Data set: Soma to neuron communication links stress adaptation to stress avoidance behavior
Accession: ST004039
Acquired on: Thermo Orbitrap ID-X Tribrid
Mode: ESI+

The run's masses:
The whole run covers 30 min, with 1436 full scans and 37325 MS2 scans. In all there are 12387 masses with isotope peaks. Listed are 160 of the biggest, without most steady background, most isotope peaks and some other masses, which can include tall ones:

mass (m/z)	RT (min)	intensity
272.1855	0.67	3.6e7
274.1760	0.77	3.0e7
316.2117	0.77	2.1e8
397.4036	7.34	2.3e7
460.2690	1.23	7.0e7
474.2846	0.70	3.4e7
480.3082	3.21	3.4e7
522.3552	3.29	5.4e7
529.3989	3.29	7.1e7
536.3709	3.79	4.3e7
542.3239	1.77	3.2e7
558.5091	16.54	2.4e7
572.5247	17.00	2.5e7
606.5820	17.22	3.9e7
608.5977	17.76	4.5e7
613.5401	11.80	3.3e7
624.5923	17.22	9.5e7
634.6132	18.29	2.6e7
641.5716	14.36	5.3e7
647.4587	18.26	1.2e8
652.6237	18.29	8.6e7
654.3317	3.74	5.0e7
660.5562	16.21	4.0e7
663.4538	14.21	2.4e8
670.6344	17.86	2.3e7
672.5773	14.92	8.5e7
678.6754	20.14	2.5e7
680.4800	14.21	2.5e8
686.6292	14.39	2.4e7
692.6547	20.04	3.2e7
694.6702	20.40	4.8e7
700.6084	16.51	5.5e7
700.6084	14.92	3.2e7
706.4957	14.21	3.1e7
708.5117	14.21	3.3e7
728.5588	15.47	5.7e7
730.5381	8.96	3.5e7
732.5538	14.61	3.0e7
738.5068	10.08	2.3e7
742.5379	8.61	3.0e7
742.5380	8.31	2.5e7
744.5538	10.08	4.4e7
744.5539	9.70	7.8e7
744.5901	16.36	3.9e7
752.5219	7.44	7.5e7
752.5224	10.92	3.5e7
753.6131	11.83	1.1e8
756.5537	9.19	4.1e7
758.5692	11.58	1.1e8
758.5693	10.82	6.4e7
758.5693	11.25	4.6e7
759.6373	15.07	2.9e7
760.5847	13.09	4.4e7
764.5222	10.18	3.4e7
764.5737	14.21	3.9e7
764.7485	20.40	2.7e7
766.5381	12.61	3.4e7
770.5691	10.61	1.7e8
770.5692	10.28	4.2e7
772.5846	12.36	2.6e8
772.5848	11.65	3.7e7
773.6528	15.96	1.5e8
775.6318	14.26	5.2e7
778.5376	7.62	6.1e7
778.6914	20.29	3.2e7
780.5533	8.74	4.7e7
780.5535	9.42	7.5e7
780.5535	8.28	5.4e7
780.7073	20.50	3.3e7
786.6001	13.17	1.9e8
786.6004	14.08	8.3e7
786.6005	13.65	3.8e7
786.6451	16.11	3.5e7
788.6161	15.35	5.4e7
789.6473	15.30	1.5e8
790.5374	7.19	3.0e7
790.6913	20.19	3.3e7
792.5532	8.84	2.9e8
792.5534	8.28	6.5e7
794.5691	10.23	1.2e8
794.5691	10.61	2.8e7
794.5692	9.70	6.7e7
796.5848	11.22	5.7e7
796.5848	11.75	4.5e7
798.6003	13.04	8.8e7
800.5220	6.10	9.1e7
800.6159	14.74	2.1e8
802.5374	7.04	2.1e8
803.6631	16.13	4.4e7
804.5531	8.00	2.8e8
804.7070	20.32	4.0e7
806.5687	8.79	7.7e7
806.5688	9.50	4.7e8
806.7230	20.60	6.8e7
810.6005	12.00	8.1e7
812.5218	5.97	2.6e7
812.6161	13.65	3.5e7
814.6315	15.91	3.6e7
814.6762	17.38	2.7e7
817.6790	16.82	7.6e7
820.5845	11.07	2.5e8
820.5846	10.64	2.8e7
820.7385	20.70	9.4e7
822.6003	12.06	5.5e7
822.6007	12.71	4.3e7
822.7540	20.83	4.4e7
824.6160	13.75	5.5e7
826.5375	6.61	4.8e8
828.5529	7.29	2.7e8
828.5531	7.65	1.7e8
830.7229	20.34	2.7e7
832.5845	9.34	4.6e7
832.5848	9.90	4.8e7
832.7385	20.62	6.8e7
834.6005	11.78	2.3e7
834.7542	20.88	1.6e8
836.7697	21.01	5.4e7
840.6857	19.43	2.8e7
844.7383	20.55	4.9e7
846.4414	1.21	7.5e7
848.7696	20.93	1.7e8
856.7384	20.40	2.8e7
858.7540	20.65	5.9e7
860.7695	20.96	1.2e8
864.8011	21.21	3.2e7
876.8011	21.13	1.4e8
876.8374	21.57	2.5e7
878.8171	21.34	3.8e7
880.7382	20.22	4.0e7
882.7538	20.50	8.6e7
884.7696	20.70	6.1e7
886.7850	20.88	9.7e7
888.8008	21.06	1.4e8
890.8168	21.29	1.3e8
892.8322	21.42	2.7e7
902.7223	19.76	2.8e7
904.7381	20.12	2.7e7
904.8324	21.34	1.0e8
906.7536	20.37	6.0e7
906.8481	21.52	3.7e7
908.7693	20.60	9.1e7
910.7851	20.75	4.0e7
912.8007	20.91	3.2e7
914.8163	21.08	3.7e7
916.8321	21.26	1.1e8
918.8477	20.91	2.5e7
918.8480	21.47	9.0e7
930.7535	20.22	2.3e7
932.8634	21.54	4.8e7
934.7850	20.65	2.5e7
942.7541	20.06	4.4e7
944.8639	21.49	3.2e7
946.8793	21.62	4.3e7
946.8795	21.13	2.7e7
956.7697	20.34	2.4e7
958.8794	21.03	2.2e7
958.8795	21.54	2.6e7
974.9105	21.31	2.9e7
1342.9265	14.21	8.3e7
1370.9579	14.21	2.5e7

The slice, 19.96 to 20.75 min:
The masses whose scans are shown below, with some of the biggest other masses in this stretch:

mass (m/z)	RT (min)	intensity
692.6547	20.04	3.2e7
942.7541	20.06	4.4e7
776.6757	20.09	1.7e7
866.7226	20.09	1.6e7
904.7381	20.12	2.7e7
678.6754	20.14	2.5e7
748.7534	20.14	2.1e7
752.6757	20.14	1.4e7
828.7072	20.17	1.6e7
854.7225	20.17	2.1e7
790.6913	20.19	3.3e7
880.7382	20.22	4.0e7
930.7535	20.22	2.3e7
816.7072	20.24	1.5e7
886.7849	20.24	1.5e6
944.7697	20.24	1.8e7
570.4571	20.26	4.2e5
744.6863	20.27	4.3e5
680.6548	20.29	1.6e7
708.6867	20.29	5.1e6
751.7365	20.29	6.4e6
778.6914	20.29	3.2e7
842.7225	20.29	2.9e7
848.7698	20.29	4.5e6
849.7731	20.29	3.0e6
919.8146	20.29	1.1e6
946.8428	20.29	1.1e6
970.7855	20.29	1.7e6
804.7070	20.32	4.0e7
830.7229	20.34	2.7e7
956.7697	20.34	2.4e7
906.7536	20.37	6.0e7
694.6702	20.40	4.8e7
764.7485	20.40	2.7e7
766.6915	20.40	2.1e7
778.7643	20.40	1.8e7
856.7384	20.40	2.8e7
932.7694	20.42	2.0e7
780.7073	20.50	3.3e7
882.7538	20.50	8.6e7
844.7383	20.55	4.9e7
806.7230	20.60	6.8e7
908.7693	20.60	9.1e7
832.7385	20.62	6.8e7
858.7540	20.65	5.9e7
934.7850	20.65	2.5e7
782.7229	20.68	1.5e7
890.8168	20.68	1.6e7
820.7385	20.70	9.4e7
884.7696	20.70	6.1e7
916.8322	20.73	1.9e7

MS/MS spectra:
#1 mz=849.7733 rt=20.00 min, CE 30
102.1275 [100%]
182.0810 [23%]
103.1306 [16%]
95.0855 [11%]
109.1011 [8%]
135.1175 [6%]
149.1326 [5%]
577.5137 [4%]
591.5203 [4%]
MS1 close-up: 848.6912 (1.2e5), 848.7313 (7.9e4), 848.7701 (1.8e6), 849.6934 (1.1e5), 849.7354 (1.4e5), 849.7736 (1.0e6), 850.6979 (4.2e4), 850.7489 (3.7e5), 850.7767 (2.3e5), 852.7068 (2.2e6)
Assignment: Ion formula probably C53H102NO6+. The selected precursor is its M+1 isotope peak. Confidence 0.81.

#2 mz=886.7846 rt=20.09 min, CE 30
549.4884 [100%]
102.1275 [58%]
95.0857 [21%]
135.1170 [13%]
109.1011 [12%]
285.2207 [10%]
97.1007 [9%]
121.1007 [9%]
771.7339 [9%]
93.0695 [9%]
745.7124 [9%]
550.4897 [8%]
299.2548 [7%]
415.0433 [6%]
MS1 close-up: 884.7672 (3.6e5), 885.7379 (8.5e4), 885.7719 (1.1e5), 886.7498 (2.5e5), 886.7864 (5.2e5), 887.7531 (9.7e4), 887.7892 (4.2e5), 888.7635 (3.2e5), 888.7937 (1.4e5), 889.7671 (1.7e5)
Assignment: Ion formula probably C56H104NO6+. Confidence 0.62.
Annotated peaks: 93.0695 C7H9+ | 95.0857 C7H11+ | 97.1007 C7H13+ | 109.1011 C8H13+ | 121.1007 C9H13+ | 135.1170 C10H15+ | 285.2207 C20H29O+

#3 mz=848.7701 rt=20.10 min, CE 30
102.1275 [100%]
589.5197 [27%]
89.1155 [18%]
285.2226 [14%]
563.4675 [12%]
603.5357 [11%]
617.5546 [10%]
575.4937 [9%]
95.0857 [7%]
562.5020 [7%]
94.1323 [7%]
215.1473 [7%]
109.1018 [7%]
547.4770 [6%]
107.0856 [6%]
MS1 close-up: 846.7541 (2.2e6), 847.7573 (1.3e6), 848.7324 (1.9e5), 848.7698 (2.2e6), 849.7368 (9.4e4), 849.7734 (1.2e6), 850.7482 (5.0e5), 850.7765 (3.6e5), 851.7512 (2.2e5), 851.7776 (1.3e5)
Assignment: Ion formula probably C53H102NO6+. Confidence 0.89.
Annotated peaks: 95.0857 C7H11+ | 107.0856 C8H11+ | 109.1018 C8H13+ | 562.5020 C32H68NO6+ | 563.4675 C35H63O5+ | 589.5197 C38H69O4+

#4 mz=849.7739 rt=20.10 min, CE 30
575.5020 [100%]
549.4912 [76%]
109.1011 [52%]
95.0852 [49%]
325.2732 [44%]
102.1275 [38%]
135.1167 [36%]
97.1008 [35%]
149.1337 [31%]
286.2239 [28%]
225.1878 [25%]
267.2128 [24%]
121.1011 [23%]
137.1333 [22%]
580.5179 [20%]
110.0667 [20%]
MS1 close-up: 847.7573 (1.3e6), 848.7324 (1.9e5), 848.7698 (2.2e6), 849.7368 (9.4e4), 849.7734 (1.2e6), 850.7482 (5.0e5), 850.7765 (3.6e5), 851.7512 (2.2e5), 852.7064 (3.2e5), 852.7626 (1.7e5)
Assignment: Ion formula probably C53H102NO6+. Confidence 0.86. Likely class: Glycerolipids. The selected precursor is its M+1 isotope peak.

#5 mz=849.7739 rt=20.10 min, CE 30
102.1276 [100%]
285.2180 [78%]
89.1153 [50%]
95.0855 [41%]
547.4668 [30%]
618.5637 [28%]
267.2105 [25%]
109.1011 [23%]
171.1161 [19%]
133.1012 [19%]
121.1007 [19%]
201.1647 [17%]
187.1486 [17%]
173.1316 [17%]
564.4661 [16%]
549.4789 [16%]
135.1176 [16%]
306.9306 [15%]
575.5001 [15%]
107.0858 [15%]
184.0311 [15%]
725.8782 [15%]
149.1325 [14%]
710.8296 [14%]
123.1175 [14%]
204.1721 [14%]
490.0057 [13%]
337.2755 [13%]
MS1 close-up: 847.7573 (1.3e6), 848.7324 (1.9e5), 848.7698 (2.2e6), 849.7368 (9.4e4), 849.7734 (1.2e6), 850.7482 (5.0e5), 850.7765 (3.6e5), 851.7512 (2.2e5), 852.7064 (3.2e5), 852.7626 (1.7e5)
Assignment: Ion formula probably C53H102NO6+. The selected precursor is its M+1 isotope peak. Confidence 0.87.

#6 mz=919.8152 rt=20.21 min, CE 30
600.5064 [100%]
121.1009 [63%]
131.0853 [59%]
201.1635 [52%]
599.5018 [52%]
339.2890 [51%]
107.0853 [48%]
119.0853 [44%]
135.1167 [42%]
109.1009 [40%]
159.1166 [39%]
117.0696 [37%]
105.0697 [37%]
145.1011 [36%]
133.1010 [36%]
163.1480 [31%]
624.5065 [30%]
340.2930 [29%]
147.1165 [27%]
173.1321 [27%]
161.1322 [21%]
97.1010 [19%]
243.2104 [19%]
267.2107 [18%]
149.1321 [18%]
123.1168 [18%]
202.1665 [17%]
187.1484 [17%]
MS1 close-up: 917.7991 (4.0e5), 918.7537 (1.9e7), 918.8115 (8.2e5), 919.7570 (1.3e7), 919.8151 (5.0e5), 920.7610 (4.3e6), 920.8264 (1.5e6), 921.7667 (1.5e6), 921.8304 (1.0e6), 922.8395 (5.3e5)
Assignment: By mass alone: 173.1321 C13H17+, 163.1480 C12H19+, 161.1322 C12H17+, 159.1166 C12H15+, 149.1321 C11H17+, 147.1165 C11H15+, 145.1011 C11H13+, 135.1167 C10H15+, 133.1010 C10H13+, 131.0853 C10H11+, 123.1168 C9H15+, 121.1009 C9H13+, 119.0853 C9H11+, 117.0696 C9H9+, 109.1009 C8H13+, 107.0853 C8H11+, 105.0697 C8H9+, 97.1010 C7H13+. No confident formula. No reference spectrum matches. The spectrum may be mixed.

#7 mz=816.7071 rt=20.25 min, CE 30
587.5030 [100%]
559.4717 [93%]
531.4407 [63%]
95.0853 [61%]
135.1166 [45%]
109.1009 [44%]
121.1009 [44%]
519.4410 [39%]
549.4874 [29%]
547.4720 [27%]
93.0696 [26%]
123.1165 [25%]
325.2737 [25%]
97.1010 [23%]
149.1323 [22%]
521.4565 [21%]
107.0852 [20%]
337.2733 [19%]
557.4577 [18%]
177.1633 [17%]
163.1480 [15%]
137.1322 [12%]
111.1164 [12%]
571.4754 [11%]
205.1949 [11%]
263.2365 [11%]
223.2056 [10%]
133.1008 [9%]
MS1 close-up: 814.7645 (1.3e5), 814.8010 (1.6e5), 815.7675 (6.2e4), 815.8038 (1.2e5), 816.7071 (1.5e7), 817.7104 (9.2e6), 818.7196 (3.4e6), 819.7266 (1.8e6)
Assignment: Lipid: TG 48:4 (C51H90O6, [M+NH4]+).
Annotated peaks: 93.0696 C7H9+ | 95.0853 C7H11+ | 97.1010 C7H13+ | 107.0852 C8H11+ | 109.1009 C8H13+ | 111.1164 C8H15+ | 121.1009 C9H13+ | 123.1165 C9H15+ | 133.1008 C10H13+ | 135.1166 C10H15+ | 137.1322 C10H17+ | 149.1323 C11H17+ | 163.1480 C12H19+ | 177.1633 C13H21+ | 205.1949 C15H25+ | 223.2056 C15H27O+ | 263.2365 C18H31O+ | 325.2737 C20H37O3+ | 337.2733 C21H37O3+ | 519.4410 C33H59O4+ | 521.4565 C33H61O4+ | 531.4407 C34H59O4+ | 547.4720 C35H63O4+ | 549.4874 C35H65O4+ | 559.4717 C36H63O4+ | 587.5030 C38H67O4+

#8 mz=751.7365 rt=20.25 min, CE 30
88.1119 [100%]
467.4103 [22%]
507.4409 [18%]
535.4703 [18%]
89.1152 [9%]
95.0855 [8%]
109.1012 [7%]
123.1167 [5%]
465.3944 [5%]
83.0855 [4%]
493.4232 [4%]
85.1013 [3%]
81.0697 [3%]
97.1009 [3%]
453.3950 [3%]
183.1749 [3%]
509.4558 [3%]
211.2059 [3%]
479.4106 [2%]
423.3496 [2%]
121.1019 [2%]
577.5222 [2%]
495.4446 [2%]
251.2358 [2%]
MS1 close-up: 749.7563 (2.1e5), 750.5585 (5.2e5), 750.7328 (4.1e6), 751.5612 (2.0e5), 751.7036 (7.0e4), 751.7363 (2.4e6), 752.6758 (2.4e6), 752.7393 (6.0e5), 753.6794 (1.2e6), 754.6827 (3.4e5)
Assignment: Ion formula probably C48H96NO4+. The selected precursor is its M+1 isotope peak. Confidence 0.77.

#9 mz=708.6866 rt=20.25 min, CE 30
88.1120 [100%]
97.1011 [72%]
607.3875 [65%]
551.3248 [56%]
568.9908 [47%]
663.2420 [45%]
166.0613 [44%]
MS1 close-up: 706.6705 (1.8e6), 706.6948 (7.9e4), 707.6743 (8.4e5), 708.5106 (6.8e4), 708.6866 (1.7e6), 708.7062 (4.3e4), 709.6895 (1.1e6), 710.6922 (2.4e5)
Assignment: Ion formula probably C45H90NO4+.

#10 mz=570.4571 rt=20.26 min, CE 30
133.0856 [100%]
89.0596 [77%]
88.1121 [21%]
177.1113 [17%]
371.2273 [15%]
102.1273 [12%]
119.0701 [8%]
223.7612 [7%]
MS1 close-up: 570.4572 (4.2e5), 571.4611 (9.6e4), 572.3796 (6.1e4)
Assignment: Composition C29H64NO9+; not identified further. Confidence 0.97. Likely class: Organooxygen compounds.
Annotated peaks: 89.0596 C4H9O2+ | 119.0701 C5H11O3+ | 133.0856 C6H13O3+ | 177.1113 C8H17O4+ | 371.2273 C16H35O9+

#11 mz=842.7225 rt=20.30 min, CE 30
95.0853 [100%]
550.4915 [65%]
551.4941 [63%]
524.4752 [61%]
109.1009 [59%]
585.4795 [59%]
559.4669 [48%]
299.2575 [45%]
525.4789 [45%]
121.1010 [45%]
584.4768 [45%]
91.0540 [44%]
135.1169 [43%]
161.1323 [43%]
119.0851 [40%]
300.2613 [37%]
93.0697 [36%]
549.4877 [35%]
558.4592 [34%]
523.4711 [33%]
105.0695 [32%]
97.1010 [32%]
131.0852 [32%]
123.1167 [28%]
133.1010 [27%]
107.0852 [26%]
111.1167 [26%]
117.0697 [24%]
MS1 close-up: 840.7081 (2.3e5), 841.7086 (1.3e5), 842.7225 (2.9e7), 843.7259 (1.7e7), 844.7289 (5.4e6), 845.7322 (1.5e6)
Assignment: Ion formula probably C53H96NO6+.
Annotated peaks: 91.0540 C7H7+ | 93.0697 C7H9+ | 95.0853 C7H11+ | 97.1010 C7H13+ | 105.0695 C8H9+ | 107.0852 C8H11+ | 109.1009 C8H13+ | 111.1167 C8H15+ | 117.0697 C9H9+ | 119.0851 C9H11+ | 121.1010 C9H13+ | 123.1167 C9H15+ | 131.0852 C10H11+ | 133.1010 C10H13+ | 135.1169 C10H15+ | 161.1323 C12H17+ | 299.2575 C18H35O3+ | 523.4711 C33H63O4+ | 549.4877 C35H65O4+

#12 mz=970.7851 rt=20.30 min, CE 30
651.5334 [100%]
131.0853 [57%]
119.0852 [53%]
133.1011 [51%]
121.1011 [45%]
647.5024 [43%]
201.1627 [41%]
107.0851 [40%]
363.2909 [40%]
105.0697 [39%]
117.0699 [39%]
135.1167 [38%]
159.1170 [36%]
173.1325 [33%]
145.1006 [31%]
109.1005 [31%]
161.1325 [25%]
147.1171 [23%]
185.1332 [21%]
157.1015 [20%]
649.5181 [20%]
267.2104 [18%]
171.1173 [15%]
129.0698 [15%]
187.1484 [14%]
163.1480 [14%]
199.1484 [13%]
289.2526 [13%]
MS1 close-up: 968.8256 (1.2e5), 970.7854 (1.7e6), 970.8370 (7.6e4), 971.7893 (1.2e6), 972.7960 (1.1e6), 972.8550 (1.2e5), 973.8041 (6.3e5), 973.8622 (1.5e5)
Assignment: Composition C63H104NO6+; not identified further. Confidence 1.00.
Annotated peaks: 105.0697 C8H9+ | 107.0851 C8H11+ | 109.1005 C8H13+ | 117.0699 C9H9+ | 119.0852 C9H11+ | 121.1011 C9H13+ | 129.0698 C10H9+ | 131.0853 C10H11+ | 133.1011 C10H13+ | 135.1167 C10H15+ | 145.1006 C11H13+ | 147.1171 C11H15+ | 157.1015 C12H13+ | 159.1170 C12H15+ | 161.1325 C12H17+ | 163.1480 C12H19+ | 171.1173 C13H15+ | 173.1325 C13H17+ | 187.1484 C14H19+ | 199.1484 C15H19+ | 201.1627 C15H21+ | 267.2104 C20H27+ | 289.2526 C20H33O+ | 363.2909 C26H37N+• | 647.5024 C43H67O4+ | 649.5181 C43H69O4+ | 651.5334 C43H71O4+

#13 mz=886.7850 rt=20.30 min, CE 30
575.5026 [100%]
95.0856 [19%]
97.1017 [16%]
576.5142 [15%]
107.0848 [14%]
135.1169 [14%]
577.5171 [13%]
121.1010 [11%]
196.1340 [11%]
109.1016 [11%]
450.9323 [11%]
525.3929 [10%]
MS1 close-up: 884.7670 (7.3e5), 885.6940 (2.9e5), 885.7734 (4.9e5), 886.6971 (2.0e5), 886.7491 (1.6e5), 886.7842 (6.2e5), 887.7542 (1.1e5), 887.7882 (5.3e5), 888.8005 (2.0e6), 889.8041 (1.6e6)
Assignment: Likely formula C56H100O6 ([M+NH4]+, ion C56H104NO6+). Confidence 0.95.
Annotated peaks: 95.0856 C7H11+ | 97.1017 C7H13+ | 107.0848 C8H11+ | 109.1016 C8H13+ | 121.1010 C9H13+ | 135.1169 C10H15+ | 575.5026 C37H67O4+ | 577.5171 C37H69O4+

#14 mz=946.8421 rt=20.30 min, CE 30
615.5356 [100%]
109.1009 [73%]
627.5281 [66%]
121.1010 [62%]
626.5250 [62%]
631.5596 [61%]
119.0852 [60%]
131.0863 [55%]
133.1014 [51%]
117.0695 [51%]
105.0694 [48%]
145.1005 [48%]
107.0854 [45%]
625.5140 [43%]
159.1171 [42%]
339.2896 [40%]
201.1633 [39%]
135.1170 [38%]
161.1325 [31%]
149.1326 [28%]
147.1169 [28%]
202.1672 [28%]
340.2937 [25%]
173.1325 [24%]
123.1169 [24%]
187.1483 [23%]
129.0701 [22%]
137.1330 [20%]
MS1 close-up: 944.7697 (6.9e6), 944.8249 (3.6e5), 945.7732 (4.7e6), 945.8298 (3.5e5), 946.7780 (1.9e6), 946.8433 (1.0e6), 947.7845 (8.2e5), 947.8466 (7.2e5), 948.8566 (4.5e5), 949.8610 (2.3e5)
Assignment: By mass alone: 173.1325 C13H17+, 161.1325 C12H17+, 149.1326 C11H17+, 147.1169 C11H15+, 145.1005 C11H13+, 135.1170 C10H15+, 133.1014 C10H13+, 129.0701 C10H9+, 123.1169 C9H15+, 121.1010 C9H13+, 119.0852 C9H11+, 117.0695 C9H9+, 109.1009 C8H13+, 107.0854 C8H11+, 105.0694 C8H9+. No confident formula. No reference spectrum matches. The spectrum may be mixed.

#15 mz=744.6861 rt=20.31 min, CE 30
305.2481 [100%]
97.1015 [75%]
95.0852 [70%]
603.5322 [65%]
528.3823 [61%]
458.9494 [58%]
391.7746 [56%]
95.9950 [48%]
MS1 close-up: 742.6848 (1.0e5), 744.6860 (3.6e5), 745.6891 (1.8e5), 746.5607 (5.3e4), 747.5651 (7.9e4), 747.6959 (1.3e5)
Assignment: Ion formula probably C48H90NO4+.

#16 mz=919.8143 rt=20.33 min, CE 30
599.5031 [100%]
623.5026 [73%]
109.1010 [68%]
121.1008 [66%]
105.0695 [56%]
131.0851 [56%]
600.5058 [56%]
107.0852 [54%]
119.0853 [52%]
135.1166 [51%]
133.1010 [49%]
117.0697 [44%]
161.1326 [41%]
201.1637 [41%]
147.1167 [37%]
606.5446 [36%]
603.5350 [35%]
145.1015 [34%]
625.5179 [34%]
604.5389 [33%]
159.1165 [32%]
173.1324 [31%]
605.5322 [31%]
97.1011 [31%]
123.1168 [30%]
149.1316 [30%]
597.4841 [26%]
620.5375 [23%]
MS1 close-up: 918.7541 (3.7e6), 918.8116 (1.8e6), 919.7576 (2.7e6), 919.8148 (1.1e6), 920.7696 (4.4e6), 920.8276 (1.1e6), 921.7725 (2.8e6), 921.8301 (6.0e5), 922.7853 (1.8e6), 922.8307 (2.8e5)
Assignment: Composition C57H108NO7+; not identified further. Confidence 0.95. Likely class: Glycerolipids. The selected precursor is its M+1 isotope peak. The spectrum may be mixed.

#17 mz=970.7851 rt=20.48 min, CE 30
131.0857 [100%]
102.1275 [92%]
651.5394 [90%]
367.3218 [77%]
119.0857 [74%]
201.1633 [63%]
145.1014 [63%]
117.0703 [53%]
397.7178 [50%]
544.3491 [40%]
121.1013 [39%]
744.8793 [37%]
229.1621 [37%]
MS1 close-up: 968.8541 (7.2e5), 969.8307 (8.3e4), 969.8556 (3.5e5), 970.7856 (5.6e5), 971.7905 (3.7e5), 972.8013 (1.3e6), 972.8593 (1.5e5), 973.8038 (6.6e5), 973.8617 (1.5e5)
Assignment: Ion formula probably C63H104NO6+. Confidence 0.89.
Annotated peaks: 117.0703 C9H9+ | 119.0857 C9H11+ | 121.1013 C9H13+ | 131.0857 C10H11+ | 145.1014 C11H13+ | 201.1633 C15H21+ | 367.3218 C26H41N+•

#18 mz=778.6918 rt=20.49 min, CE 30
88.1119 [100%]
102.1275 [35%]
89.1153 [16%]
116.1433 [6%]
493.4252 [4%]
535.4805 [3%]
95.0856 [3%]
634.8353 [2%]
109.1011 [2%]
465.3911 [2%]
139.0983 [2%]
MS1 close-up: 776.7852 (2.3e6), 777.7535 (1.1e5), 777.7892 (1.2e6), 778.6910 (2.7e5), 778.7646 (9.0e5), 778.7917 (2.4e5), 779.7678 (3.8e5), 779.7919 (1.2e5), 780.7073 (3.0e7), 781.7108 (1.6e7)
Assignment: Ion formula probably C48H92NO6+. Confidence 0.89. The spectrum may be mixed.
Annotated peaks: 493.4252 C31H57O4+

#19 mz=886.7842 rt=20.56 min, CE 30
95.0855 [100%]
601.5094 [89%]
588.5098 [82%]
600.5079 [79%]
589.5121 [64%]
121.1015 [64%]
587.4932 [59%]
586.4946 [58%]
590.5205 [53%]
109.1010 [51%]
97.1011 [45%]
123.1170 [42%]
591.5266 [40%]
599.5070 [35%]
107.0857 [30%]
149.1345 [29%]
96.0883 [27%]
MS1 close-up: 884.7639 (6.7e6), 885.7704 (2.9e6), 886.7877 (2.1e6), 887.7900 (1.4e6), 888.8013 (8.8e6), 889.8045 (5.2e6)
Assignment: Ion formula probably C56H104NO6+.

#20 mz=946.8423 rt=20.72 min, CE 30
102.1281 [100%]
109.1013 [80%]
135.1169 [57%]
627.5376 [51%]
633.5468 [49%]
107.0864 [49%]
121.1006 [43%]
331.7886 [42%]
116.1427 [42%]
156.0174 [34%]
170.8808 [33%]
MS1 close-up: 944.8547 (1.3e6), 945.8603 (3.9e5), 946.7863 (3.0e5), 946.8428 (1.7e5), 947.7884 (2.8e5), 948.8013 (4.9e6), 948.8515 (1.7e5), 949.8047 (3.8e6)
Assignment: Ion formula probably C59H112NO7+. Confidence 0.55. The spectrum may be mixed.
Annotated peaks: 109.1013 C8H13+ | 121.1006 C9H13+ | 135.1169 C10H15+

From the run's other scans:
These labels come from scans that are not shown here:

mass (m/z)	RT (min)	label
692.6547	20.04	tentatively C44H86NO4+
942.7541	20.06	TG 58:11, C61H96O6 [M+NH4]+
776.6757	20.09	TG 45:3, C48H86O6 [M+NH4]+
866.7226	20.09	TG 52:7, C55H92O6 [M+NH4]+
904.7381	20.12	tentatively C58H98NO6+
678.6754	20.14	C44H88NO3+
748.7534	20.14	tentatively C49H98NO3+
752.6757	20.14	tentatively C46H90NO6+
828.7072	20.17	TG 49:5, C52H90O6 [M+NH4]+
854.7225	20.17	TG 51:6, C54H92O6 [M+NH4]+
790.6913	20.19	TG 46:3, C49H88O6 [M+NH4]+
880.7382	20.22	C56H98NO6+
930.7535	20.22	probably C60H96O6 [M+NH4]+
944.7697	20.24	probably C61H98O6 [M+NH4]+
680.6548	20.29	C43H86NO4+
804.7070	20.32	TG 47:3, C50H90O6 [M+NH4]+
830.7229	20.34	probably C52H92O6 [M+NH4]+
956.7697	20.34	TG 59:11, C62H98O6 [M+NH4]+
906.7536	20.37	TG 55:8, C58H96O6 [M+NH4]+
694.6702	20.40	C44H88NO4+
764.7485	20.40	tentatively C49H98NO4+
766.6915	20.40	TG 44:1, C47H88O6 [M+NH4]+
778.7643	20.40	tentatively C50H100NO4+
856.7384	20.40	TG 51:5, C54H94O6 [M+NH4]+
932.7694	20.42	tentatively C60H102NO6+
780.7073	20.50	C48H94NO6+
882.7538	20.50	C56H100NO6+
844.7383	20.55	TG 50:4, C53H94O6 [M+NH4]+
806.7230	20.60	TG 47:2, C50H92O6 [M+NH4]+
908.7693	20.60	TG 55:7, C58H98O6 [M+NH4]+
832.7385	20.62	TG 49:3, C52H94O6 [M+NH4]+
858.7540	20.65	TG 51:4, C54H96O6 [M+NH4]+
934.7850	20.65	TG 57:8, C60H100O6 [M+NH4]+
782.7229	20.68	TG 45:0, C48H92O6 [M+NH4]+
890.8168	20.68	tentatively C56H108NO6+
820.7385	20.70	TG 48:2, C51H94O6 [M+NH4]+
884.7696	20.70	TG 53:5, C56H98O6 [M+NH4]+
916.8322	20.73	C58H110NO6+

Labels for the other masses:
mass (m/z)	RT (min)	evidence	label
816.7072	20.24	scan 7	TG 48:4, C51H90O6 [M+NH4]+
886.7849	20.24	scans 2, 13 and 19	probably C56H100O6 [M+NH4]+
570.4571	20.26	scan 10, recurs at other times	C29H64NO9+ (perhaps background, or a peak's tail)
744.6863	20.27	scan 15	tentatively C48H90NO4+
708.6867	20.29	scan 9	tentatively C45H90NO4+
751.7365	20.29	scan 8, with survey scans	probably an isotope peak of 750.7330
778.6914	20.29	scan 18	tentatively C48H92NO6+ (the spectrum may be mixed)
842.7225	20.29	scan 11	tentatively C53H96NO6+
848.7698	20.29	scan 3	tentatively C53H102NO6+
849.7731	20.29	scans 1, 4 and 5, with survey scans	probably an isotope peak of 848.7698
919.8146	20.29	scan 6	unlabelled
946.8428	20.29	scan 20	tentatively C59H112NO7+ (the spectrum may be mixed)
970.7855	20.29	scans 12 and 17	C63H104NO6+